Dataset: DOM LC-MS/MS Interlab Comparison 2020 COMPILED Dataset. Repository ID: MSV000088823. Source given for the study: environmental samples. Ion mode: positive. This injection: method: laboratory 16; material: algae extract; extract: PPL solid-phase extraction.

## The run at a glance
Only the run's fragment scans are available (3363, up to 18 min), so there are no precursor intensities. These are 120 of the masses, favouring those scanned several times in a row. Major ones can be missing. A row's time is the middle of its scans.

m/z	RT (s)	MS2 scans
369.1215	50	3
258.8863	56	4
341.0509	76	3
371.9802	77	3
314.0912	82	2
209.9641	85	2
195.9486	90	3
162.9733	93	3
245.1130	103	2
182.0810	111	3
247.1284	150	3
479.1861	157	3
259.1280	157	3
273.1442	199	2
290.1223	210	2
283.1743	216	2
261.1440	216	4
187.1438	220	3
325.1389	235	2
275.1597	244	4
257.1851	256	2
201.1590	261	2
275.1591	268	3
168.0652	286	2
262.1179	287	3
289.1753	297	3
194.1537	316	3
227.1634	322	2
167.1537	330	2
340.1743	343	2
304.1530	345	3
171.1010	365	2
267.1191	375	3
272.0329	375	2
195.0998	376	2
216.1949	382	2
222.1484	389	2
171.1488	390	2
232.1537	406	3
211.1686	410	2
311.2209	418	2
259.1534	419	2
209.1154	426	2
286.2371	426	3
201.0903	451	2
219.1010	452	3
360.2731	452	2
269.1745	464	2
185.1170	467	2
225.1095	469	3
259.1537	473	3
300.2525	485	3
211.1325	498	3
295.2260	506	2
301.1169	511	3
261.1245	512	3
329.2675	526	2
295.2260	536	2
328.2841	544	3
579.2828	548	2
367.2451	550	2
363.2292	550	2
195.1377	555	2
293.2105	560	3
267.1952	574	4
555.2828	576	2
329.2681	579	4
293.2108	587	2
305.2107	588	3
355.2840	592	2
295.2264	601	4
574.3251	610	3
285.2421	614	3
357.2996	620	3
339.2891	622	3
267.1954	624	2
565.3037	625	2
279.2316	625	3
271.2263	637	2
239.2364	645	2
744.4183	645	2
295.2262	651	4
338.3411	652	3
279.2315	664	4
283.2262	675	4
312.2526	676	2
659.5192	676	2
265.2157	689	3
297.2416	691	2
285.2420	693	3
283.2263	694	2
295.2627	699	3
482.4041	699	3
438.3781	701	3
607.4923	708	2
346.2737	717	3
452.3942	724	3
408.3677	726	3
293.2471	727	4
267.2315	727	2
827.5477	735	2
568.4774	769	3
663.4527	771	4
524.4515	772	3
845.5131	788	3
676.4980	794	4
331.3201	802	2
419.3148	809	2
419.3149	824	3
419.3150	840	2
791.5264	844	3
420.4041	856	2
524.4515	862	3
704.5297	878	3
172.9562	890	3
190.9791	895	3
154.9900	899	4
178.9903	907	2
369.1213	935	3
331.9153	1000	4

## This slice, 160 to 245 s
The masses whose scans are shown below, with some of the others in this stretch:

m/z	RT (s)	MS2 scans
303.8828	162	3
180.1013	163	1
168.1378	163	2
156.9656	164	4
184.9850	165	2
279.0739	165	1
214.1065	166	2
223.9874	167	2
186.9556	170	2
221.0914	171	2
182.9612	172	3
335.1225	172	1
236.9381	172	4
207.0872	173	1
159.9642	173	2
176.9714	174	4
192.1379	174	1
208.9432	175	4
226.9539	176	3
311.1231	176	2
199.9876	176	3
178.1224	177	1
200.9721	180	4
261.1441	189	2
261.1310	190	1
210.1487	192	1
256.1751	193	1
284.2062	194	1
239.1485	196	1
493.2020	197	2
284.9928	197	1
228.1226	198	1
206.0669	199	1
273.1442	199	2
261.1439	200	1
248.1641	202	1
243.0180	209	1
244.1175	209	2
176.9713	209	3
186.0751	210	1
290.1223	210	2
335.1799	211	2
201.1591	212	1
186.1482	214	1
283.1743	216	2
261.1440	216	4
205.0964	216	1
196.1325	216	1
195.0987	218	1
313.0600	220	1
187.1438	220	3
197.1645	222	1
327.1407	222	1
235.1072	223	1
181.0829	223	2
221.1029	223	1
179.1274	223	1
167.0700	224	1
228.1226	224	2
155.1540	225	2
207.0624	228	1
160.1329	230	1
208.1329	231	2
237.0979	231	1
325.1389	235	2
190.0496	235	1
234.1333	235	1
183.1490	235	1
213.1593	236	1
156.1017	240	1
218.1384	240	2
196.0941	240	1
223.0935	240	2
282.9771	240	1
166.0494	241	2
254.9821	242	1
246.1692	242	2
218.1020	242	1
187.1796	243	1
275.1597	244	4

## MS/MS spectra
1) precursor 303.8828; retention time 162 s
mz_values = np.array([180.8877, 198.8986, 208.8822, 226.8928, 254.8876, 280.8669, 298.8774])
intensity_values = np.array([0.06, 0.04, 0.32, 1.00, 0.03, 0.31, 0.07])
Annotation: Likely inorganic or metal-containing ion.

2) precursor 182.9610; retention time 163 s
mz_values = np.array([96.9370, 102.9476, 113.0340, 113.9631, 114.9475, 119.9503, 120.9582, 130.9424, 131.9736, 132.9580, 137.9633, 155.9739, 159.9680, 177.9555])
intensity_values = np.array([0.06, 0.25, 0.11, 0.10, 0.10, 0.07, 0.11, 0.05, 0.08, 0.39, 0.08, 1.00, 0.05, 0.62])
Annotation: Likely inorganic or metal-containing ion.

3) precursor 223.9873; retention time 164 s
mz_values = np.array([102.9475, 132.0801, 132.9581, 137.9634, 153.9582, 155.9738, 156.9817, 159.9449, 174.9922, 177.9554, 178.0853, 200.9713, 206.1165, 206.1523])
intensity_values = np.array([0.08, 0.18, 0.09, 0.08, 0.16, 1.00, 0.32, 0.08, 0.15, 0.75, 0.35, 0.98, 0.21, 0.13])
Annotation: Likely inorganic or metal-containing ion.

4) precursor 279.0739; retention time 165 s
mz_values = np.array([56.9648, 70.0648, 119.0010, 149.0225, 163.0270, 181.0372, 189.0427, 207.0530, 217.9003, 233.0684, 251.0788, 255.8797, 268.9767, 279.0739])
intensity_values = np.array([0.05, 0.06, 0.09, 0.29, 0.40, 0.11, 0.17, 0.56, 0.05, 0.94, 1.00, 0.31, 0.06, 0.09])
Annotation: Likely metal adduct ion.

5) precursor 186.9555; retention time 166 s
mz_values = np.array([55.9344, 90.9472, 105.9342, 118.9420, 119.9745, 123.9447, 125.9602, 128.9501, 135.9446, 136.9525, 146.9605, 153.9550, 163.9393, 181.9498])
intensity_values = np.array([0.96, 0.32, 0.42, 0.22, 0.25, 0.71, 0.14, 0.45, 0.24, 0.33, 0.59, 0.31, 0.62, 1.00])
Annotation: Likely inorganic or metal-containing ion.

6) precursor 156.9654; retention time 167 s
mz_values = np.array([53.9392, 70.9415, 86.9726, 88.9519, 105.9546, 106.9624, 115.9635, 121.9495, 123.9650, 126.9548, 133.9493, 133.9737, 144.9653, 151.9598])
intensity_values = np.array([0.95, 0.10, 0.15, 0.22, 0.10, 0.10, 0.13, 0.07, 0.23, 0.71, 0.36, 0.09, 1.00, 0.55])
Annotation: Likely inorganic or metal-containing ion.

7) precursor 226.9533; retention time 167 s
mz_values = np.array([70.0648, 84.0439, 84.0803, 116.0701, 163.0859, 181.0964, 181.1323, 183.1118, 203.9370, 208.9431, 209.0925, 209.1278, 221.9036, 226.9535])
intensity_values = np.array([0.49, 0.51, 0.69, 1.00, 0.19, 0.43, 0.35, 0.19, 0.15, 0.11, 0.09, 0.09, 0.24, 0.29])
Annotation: Likely salt cluster ion. A better scan would help confirm this.

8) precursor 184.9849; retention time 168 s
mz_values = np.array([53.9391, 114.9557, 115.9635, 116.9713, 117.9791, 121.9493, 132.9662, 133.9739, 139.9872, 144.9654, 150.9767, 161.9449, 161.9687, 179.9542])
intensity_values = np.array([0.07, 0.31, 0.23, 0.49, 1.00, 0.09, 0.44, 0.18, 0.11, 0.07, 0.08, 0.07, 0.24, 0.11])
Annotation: Likely inorganic or metal-containing ion.

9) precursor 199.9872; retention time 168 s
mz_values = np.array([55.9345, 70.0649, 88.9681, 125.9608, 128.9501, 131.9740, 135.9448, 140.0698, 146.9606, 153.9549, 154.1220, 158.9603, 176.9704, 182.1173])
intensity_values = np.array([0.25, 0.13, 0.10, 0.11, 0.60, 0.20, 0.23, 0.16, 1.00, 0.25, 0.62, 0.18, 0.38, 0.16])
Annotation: Likely inorganic or metal-containing ion. A better scan would help confirm this.

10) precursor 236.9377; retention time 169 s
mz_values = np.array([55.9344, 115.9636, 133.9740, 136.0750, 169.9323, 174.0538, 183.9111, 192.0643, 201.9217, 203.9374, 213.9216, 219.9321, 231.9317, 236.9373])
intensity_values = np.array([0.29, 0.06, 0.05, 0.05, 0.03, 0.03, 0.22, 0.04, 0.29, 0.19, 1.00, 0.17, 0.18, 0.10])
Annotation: Likely inorganic or metal-containing ion.

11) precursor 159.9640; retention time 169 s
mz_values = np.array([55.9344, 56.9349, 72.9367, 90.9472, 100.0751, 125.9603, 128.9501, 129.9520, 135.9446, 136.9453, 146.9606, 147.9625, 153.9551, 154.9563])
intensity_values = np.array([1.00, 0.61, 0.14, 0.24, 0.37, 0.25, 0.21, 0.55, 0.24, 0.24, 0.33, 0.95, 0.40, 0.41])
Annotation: Likely inorganic or metal-containing ion.

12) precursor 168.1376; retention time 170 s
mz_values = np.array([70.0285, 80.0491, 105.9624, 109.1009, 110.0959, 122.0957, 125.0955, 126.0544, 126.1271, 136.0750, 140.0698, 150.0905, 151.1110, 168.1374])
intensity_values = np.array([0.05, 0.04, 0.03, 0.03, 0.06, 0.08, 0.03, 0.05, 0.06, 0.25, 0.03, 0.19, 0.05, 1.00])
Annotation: Composition C10H18NO+; not identified further. A better scan would help confirm this.

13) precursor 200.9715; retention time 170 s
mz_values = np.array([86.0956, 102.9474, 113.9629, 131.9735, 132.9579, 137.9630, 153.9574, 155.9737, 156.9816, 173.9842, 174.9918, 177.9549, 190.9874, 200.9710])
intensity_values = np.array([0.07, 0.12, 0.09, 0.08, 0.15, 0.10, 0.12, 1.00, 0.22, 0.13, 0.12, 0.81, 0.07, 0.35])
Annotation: Likely inorganic or metal-containing ion.

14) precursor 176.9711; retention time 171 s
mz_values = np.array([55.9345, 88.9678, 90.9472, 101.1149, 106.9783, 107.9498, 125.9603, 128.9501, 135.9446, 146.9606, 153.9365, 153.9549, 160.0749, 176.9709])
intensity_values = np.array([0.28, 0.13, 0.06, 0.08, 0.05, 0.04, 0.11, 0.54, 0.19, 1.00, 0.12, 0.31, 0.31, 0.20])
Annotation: Likely inorganic or metal-containing ion.

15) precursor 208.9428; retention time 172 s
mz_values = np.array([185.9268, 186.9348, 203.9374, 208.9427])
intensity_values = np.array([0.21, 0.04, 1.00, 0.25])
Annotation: Likely inorganic or metal-containing ion.

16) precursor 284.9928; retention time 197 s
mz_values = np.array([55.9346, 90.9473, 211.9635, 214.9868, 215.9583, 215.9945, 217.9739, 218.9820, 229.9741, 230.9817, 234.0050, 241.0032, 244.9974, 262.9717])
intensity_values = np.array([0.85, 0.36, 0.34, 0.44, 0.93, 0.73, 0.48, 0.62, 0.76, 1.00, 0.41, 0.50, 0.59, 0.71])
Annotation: Likely inorganic or metal-containing ion.

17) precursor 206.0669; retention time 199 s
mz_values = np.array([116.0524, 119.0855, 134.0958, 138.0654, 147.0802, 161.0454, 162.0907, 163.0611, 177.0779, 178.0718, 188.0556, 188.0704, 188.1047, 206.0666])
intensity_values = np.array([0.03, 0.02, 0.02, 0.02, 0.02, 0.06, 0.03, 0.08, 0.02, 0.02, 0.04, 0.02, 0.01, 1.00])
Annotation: Ion C8H8N5O2+, likely [M+H]+ of C8H7N5O2; structure open.
Fragment ions:
138.0654 C6H8N3O+ (C2N2O lost)
161.0454 C7H5N4O+ (CH3NO lost)
163.0611 C7H7N4O+ (HNCO lost)
178.0718 C7H8N5O+ (CO lost)
188.0556 C8H6N5O+ (H2O lost)
206.0666 C8H8N5O2+ precursor

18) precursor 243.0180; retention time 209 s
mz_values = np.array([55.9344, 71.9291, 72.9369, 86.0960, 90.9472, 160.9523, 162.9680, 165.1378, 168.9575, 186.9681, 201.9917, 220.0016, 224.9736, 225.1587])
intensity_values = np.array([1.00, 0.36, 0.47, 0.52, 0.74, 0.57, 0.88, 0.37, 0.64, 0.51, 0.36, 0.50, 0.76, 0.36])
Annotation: Likely inorganic or metal-containing ion.

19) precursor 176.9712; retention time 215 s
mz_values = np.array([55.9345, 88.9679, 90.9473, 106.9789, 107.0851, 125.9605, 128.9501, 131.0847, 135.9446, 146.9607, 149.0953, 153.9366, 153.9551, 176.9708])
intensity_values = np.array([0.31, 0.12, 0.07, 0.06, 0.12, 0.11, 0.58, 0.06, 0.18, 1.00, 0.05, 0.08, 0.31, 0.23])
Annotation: Likely inorganic or metal-containing ion.

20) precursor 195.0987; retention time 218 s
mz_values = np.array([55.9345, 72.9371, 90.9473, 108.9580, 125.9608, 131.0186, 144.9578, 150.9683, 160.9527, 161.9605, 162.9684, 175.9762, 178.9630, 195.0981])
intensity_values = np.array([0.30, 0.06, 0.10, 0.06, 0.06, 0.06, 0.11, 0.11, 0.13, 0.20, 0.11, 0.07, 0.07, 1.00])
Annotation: Ion formula probably C9H16NaO3+. This spectrum alone may not be enough to confirm it.

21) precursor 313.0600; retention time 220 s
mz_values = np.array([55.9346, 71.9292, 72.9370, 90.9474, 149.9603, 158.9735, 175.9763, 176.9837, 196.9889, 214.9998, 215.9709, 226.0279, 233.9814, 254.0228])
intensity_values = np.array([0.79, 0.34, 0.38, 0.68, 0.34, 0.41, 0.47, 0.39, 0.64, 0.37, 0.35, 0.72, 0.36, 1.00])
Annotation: Likely iron adduct ion: FeC12H19NO5+.

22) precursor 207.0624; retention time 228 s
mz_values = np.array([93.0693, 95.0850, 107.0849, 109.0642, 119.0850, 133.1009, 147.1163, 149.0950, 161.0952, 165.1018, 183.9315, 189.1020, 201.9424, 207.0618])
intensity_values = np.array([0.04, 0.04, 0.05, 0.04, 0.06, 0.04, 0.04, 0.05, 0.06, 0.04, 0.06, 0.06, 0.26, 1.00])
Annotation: Composition C9H12NaO4+; not identified further. Another ion of the same compound would help confirm this.

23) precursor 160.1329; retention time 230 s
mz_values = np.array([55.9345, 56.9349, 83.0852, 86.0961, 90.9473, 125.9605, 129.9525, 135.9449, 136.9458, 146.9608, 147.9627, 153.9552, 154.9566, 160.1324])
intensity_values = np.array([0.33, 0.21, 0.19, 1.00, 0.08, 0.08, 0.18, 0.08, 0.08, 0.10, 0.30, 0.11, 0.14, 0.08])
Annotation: Composition C8H18NO2+; not identified further.

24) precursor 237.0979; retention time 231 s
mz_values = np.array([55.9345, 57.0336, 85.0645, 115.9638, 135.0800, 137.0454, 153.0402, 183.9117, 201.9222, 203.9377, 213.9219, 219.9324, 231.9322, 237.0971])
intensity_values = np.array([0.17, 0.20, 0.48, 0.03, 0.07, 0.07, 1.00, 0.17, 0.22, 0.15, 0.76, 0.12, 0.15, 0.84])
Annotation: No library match. Formula: undetermined. Losses from the precursor: C6H12O6 to 57.0336. Fragments with one fitting formula: 137.0454 C5H5N4O+, 135.0800 C9H11O+, 85.0645 C5H9O+, 57.0336 C3H5O+.

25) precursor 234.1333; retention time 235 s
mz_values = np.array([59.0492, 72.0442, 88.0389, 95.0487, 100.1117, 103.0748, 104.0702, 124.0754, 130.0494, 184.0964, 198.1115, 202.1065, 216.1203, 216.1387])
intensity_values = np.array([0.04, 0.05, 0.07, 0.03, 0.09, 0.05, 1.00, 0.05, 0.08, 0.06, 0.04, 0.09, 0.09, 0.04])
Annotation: [M+H]+ of C10H19NO5; a weak lead is Methyl pantothenate, COC(=O)CCNC(=O)C(O)C(C)(C)CO or something close to it. Class: Carboxylic acids and derivatives.
Ranked candidates for C10H19NO5 [M+H]+:
Methyl pantothenate, COC(=O)CCNC(=O)C(O)C(C)(C)CO (0.37)
other (0.63)
Fragment ions:
72.0442 C3H6NO+
88.0389 C3H6NO2+
100.1117 C6H14N+
103.0748 C5H11O2+
104.0702 C4H10NO2+
124.0754 C7H10NO+
130.0494 C5H8NO3+
184.0964 C9H14NO3+
202.1065 C9H16NO4+ (CH4O lost)

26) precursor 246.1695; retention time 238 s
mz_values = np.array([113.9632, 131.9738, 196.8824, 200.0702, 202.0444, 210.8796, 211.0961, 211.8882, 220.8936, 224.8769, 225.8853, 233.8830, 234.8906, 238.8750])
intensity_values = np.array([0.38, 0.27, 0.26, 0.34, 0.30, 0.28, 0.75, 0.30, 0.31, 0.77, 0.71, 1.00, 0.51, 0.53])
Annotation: Ion formula probably C12H24NO4+. Much of the strong signal is not assigned to this ion.

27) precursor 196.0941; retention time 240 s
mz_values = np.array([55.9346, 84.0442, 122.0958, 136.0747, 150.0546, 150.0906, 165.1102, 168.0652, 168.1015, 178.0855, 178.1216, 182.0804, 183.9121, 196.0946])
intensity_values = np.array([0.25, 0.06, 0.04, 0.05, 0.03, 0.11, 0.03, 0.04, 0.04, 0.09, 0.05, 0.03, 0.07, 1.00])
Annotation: Ion formula probably C8H15NNaO3+. Another ion of the same compound would help confirm this.

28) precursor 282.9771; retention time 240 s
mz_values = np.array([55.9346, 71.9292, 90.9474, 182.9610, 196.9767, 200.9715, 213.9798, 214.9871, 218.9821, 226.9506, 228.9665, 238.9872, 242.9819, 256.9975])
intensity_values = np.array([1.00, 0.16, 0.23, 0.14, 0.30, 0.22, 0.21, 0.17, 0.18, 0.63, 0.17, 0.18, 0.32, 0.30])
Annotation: Likely inorganic or metal-containing ion.

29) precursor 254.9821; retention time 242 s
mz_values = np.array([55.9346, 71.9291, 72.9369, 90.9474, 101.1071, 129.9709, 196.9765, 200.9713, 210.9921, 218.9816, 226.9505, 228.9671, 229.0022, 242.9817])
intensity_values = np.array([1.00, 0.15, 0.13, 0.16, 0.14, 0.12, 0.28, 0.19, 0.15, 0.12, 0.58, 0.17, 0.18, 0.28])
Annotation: Likely inorganic or metal-containing ion.

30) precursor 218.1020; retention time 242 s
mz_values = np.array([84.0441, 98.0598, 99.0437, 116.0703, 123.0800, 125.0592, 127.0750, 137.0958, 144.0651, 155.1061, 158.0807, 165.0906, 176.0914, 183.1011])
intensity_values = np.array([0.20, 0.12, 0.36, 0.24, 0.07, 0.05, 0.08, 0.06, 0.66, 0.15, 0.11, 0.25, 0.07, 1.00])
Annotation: Composition C9H16NO5+; not identified further. Class: Carboxylic acids and derivatives.
Fragment ions:
84.0441 C4H6NO+
98.0598 C5H8NO+
99.0437 C5H7O2+
116.0703 C5H10NO2+
123.0800 C8H11O+ (CH5NO4 lost)
125.0592 C7H9O2+ (C2H7NO3 lost)
127.0750 C7H11O2+ (C2H5NO3 lost)
144.0651 C6H10NO3+ (C3H6O2 lost)
158.0807 C7H12NO3+ (C2H4O2 lost)
176.0914 C7H14NO4+ (C2H2O lost)

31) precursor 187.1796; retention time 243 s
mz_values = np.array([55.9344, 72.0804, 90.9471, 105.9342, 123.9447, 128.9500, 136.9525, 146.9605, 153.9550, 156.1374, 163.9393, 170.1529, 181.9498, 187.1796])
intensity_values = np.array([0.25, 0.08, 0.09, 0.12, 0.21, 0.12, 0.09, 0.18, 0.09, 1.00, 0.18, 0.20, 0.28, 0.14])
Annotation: Ion C10H23N2O+, likely [M+H]+ of C10H22N2O; structure open.

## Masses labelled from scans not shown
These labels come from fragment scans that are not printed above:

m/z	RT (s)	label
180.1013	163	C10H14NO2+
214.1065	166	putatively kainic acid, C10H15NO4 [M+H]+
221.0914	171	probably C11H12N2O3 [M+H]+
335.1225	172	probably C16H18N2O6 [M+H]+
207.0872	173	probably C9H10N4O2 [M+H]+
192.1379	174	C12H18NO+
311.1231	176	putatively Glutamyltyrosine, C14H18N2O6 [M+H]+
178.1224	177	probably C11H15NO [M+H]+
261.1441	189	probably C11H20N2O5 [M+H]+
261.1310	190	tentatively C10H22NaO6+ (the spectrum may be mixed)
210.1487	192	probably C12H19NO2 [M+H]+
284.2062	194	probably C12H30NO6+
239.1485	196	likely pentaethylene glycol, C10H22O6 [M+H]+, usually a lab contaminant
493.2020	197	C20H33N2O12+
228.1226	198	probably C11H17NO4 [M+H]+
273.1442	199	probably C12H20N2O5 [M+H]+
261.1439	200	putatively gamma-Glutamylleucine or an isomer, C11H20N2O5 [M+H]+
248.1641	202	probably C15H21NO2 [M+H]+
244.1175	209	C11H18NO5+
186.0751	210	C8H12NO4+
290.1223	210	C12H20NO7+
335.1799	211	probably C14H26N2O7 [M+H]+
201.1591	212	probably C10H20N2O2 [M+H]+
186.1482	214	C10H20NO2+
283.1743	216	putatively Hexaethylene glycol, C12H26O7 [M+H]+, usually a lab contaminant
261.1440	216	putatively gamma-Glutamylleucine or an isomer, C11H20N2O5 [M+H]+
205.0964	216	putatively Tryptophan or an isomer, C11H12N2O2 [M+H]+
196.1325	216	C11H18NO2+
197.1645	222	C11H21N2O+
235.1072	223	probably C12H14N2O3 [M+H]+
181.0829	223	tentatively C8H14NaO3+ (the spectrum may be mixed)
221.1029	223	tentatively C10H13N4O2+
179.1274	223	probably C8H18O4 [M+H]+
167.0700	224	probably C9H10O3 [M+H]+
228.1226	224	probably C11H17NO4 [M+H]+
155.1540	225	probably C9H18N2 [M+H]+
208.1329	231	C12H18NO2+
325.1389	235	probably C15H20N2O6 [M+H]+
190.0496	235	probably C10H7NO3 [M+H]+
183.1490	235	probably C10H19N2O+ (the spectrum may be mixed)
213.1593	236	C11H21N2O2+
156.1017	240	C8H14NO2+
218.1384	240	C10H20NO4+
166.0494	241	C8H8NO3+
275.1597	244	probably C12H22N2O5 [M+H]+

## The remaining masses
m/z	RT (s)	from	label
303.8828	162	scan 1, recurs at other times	probably an inorganic or metal-containing ion (perhaps background, or a peak's tail)
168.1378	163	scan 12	probably C10H18NO+
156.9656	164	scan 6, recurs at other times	probably an inorganic or metal-containing ion (perhaps background, or a peak's tail)
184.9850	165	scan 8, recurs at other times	probably an inorganic or metal-containing ion (perhaps background, or a peak's tail)
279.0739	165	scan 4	probably a metal adduct ion
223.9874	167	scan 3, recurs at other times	probably an inorganic or metal-containing ion (perhaps background, or a peak's tail)
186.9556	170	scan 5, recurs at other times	probably an inorganic or metal-containing ion (perhaps background, or a peak's tail)
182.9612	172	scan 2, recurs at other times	probably an inorganic or metal-containing ion (perhaps background, or a peak's tail)
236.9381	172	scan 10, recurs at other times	probably an inorganic or metal-containing ion (perhaps background, or a peak's tail)
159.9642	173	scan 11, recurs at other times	probably an inorganic or metal-containing ion (perhaps background, or a peak's tail)
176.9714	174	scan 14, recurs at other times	probably an inorganic or metal-containing ion (perhaps background, or a peak's tail)
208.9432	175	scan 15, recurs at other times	probably an inorganic or metal-containing ion (perhaps background, or a peak's tail)
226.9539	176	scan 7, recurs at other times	probably a salt cluster ion (perhaps background, or a peak's tail)
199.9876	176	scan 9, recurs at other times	probably an inorganic or metal-containing ion (perhaps background, or a peak's tail)
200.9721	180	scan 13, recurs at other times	probably an inorganic or metal-containing ion (perhaps background, or a peak's tail)
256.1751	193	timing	probably [M+NH4]+ of the molecule that gives 239.1485 (likely pentaethylene glycol), usually a lab contaminant
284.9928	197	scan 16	probably an inorganic or metal-containing ion
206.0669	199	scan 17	probably C8H7N5O2 [M+H]+
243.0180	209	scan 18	probably an inorganic or metal-containing ion
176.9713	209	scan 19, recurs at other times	probably an inorganic or metal-containing ion (perhaps background, or a peak's tail)
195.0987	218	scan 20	tentatively C9H16NaO3+
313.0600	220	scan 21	probably an iron adduct ion
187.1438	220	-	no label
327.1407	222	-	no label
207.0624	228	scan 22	probably C9H12NaO4+
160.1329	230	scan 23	probably C8H18NO2+
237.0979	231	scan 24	no label
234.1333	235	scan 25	tentatively Methyl pantothenate or an isomer, C10H19NO5 [M+H]+
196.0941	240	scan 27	tentatively C8H15NNaO3+
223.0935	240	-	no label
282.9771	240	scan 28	probably an inorganic or metal-containing ion
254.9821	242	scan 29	probably an inorganic or metal-containing ion
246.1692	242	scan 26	tentatively C12H24NO4+ (the spectrum may be mixed)
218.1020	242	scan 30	C9H16NO5+
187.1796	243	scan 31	probably C10H22N2O [M+H]+

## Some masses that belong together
- At 196 s, 2 masses probably come from one molecule, likely pentaethylene glycol (C10H22O6), usually a lab contaminant: 239.1485 [M+H]+ and 256.1751 [M+NH4]+.